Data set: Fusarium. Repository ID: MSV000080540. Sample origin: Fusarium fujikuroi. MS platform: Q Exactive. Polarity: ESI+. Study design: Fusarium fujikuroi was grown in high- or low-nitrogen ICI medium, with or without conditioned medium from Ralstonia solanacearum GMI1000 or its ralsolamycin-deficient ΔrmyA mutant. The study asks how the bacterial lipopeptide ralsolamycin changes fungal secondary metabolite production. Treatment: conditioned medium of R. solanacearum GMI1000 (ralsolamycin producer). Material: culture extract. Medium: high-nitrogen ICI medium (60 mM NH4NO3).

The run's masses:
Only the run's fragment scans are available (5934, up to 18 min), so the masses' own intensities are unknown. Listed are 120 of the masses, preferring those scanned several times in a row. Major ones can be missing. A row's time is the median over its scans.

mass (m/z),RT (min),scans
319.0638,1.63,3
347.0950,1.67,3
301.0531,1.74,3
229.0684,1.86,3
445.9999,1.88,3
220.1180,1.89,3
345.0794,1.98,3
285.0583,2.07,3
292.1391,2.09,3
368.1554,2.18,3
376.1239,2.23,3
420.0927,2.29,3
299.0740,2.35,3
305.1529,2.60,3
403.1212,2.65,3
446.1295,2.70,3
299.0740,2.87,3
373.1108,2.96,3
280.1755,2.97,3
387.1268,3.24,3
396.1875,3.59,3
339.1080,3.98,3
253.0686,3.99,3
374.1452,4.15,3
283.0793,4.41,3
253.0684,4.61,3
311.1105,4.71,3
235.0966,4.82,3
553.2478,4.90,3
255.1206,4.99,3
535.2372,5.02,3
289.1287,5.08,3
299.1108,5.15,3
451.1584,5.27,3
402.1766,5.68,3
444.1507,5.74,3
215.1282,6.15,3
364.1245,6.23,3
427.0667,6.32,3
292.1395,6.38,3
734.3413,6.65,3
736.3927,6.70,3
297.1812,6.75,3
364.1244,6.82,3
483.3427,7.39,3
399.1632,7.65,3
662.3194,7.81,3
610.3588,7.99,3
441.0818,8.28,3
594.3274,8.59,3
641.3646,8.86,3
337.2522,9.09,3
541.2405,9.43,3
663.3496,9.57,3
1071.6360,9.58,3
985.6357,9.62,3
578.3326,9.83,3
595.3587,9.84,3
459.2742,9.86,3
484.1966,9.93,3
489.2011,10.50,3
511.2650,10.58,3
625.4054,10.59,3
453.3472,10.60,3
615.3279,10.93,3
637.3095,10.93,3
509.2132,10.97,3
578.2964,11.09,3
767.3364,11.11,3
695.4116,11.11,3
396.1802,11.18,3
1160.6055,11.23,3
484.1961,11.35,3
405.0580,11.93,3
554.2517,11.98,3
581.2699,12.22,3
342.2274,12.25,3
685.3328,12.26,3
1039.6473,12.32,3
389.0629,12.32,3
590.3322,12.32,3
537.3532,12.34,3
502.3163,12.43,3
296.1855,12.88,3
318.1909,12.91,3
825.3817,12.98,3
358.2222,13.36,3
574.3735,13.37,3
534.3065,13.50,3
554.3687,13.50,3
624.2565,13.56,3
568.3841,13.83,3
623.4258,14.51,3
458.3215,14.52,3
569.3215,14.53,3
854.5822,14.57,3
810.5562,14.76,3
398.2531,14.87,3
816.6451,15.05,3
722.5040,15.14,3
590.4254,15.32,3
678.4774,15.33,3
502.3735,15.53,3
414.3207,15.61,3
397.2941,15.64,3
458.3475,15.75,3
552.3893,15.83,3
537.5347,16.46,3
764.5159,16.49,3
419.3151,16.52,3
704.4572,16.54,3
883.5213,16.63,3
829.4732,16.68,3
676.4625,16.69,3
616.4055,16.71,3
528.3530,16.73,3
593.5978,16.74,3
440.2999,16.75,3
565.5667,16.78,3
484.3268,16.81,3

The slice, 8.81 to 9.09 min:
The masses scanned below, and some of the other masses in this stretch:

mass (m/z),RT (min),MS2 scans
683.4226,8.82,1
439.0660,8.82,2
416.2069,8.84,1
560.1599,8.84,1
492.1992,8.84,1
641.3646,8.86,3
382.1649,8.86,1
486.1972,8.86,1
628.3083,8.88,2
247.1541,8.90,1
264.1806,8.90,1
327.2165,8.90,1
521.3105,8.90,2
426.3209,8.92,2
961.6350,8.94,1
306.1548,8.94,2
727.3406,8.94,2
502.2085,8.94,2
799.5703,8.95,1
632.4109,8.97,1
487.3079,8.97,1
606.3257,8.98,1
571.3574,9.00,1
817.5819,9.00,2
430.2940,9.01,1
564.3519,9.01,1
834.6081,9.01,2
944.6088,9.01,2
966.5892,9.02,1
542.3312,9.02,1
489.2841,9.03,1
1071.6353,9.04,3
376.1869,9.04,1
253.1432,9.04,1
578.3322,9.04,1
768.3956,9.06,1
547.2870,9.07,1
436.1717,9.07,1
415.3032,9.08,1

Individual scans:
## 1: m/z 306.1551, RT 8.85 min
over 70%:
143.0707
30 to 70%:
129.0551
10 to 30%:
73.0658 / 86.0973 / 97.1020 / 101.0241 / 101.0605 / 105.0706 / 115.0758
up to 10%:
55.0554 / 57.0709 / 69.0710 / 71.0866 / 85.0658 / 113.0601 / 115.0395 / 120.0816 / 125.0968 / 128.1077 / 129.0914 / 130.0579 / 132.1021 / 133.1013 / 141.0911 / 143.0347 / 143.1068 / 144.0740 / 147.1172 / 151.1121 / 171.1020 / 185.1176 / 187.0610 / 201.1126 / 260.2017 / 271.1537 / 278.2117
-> Ion C13H24NO7+, likely [M+NH4]+ of C13H20O7; structure open. (p = 0.85)

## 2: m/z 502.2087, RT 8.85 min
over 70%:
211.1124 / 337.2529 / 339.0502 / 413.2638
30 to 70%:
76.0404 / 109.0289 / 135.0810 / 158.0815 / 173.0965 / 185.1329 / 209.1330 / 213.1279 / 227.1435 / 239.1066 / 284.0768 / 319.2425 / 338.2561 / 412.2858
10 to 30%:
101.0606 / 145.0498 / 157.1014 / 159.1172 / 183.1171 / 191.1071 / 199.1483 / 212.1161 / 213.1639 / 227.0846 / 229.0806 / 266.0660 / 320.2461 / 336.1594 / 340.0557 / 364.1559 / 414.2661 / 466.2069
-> Ion C26H32NO9+, likely [M+H]+ of C26H31NO9; structure open. A better scan would help confirm this. (p = 0.84)

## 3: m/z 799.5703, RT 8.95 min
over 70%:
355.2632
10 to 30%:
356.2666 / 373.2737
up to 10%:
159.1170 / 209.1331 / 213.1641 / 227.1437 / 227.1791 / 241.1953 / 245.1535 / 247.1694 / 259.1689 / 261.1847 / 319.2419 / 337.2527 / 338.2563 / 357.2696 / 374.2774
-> Ion formula probably C48H79O9+. This ion alone may not settle the call. (p = 0.89)

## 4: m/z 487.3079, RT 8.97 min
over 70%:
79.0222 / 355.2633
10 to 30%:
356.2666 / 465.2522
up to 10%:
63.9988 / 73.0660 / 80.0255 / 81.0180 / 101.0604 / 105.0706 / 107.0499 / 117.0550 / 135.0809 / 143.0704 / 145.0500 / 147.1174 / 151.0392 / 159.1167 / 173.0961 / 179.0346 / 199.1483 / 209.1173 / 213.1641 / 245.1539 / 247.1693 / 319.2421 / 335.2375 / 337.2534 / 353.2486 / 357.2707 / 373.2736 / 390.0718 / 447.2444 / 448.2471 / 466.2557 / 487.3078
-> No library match. Tentative formulas, best first: C26H47O6S+, score 0.21.

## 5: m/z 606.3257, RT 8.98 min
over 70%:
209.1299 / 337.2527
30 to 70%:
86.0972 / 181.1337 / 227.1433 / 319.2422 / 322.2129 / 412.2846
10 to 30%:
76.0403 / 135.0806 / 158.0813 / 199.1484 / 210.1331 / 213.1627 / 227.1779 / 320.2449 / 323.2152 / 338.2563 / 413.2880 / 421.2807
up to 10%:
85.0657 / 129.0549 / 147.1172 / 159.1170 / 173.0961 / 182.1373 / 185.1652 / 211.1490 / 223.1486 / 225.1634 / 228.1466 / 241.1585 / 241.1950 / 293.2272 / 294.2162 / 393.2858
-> Ion C32H48NO10+, likely [M+H-2H2O]+ of C32H51NO12; structure open. (p = 0.75) Class: Steroids and steroid derivatives.

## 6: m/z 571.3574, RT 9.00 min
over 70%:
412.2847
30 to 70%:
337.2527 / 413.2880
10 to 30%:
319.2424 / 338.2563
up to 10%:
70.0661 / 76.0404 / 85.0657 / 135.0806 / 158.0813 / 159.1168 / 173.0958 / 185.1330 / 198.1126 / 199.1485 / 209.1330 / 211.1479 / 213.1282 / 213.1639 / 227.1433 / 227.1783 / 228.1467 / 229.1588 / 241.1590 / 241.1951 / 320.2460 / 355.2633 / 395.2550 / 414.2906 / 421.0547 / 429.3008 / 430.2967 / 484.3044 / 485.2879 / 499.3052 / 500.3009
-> Ion formula probably C29H51N2O9+.

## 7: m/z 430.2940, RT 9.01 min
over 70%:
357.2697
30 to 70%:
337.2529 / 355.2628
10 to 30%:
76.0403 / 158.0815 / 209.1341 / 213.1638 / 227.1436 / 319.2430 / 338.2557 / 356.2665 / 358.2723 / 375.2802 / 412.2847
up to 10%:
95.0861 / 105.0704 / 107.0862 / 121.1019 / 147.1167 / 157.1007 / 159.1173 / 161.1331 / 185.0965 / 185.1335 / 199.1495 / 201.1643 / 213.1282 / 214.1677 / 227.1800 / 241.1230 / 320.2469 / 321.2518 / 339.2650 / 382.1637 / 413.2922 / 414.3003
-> Composition C26H40NO4+; not identified further. (p = 1.00) Class: Steroids and steroid derivatives.

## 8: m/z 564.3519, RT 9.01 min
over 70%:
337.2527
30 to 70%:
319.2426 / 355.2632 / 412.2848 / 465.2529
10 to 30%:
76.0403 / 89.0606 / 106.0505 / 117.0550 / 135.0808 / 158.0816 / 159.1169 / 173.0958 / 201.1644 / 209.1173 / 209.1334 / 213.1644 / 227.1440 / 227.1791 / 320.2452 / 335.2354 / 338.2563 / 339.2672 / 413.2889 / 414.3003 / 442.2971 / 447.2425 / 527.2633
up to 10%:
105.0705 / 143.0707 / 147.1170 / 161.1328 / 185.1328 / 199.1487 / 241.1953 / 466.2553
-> Ion C31H50NO8+, likely [M+H]+ of C31H49NO8; structure open. (p = 0.81).
Structure candidates for C31H49NO8 [M+H]+, most likely first:
- CC(=O)CCC(=O)OC1CCC2(C)C(C1)CC(O)C1C2CC(O)C2(C)C(C(C)CCC(=O)NCC(=O)O)CCC12 (in silico), p=0.12
- CC(=O)CCC(=O)OC1CC2C(C(O)CC3CC(O)CCC32C)C2CCC(C(C)CCC(=O)NCC(=O)O)C12C (in silico), p=0.03
- something else, p=0.85

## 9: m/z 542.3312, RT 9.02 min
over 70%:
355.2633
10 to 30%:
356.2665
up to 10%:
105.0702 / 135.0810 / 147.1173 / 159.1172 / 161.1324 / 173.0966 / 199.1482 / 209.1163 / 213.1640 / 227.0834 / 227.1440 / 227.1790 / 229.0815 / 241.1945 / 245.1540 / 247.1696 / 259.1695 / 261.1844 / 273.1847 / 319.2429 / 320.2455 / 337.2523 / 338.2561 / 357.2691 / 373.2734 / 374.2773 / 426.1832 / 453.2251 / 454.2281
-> Composition C28H48NO9+; not identified further. This ion alone may not settle the call. Much of the strong signal is not assigned to this ion.

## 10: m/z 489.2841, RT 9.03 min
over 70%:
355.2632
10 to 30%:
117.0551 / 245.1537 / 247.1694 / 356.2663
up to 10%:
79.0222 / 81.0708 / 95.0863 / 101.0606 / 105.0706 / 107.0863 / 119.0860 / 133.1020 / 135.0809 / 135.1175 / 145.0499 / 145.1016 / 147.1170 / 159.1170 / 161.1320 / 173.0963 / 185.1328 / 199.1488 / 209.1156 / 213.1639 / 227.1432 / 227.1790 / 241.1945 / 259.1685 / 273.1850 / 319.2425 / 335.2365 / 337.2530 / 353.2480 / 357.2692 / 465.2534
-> Ion formula probably C28H41O7+. (p = 0.79) Class: Steroids and steroid derivatives.

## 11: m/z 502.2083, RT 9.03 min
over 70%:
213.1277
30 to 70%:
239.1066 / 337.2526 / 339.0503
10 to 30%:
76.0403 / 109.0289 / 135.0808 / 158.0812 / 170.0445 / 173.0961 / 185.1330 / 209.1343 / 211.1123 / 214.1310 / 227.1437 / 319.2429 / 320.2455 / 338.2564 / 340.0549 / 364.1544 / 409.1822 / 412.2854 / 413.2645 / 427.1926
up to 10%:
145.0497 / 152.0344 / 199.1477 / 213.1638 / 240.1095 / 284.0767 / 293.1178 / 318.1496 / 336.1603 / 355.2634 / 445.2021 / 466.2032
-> Ion C26H32NO9+, likely [M+H]+ of C26H31NO9; structure open. A better scan would help confirm this. (p = 0.81)

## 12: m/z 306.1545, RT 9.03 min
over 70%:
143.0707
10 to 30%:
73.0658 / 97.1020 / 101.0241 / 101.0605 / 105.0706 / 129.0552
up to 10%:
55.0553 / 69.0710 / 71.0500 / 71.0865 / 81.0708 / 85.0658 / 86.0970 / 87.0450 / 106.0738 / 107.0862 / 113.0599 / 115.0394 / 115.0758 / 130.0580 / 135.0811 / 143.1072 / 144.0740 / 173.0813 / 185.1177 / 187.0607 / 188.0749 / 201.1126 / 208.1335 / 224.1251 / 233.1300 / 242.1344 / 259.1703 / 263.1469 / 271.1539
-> Ion C13H24NO7+, likely [M+NH4]+ of C13H20O7; structure open. (p = 0.85)

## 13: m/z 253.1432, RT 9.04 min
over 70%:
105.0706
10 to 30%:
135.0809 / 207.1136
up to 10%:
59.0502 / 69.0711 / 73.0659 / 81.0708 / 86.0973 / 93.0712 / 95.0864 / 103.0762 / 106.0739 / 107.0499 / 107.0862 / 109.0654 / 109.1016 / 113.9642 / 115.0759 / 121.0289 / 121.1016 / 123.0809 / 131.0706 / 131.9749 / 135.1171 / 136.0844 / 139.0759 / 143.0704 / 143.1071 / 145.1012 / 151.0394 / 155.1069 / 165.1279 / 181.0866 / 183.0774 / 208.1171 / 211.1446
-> Ion formula probably C14H21O4+. (p = 0.63)

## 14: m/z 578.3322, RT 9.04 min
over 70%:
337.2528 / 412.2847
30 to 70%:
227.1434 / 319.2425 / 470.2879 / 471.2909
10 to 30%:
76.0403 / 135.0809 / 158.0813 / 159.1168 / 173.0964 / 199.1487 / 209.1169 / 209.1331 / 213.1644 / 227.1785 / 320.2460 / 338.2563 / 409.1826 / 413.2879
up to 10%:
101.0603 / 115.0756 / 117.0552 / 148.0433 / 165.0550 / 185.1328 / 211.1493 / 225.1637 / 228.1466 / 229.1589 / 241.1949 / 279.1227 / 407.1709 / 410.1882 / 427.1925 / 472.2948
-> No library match. No confident formula. Small ions: 159.1168 C12H15+, 135.0809 C9H11O+, 117.0552 C5H9O3+, 115.0756 C6H11O2+, 101.0603 C5H9O2+.

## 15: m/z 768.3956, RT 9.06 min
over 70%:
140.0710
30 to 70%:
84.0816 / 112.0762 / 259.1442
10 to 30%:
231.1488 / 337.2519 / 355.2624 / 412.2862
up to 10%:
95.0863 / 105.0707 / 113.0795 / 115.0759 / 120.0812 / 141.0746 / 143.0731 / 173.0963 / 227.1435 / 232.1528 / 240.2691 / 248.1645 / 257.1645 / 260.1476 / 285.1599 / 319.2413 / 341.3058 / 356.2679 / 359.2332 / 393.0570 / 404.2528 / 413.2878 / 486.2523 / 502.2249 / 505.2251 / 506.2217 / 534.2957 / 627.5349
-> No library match. No confident formula. Small ions: 140.0710 C7H10NO2+, 120.0812 C8H10N+, 112.0762 C6H10NO+, 84.0816 C5H10N+. Commonly read as 84.0816 (lysine or pipecolate immonium), though other structures fit.

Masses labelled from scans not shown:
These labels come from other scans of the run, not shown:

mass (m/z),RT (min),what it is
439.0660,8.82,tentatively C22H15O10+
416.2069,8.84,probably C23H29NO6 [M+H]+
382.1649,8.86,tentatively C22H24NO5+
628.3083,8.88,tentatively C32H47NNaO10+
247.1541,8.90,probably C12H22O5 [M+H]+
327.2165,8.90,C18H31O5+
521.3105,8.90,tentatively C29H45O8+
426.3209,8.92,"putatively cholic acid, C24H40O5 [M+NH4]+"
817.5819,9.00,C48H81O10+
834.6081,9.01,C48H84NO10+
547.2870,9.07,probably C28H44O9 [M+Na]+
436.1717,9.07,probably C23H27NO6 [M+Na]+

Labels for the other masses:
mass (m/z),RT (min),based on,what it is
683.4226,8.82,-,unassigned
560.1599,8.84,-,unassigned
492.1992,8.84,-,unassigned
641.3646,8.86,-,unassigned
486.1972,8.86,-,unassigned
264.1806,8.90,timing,probably [M+NH4]+ of the molecule that gives 247.1541 (C12H22O5)
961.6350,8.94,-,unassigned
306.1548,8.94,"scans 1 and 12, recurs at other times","probably C13H20O7 [M+NH4]+ (perhaps background, or a peak's tail)"
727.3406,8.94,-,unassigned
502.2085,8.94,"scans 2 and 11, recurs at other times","probably C26H31NO9 [M+H]+ (perhaps background, or a peak's tail)"
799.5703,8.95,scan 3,tentatively C48H79O9+
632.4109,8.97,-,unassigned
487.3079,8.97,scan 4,unassigned
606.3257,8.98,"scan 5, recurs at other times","probably C32H51NO12 [M+H-2H2O]+ (perhaps background, or a peak's tail)"
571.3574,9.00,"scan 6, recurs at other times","tentatively C29H51N2O9+ (perhaps background, or a peak's tail)"
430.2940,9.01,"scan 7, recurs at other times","C26H40NO4+ (perhaps background, or a peak's tail)"
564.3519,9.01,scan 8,probably C31H49NO8 [M+H]+
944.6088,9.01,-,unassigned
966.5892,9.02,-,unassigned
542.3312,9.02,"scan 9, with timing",probably [M+NH4]+ of the molecule that gives 547.2870 (C28H44O9)
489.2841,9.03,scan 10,tentatively C28H41O7+
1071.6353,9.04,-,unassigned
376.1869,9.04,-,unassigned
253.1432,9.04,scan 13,tentatively C14H21O4+
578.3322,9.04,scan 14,unassigned
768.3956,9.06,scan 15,unassigned
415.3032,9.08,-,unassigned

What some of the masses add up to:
- At 8.90 min, 2 masses probably come from one molecule, C12H22O5: 247.1541 [M+H]+ and 264.1806 [M+NH4]+.
- At 9.07 min, 2 masses probably come from one molecule, C28H44O9: 547.2870 [M+Na]+ and 542.3312 [M+NH4]+.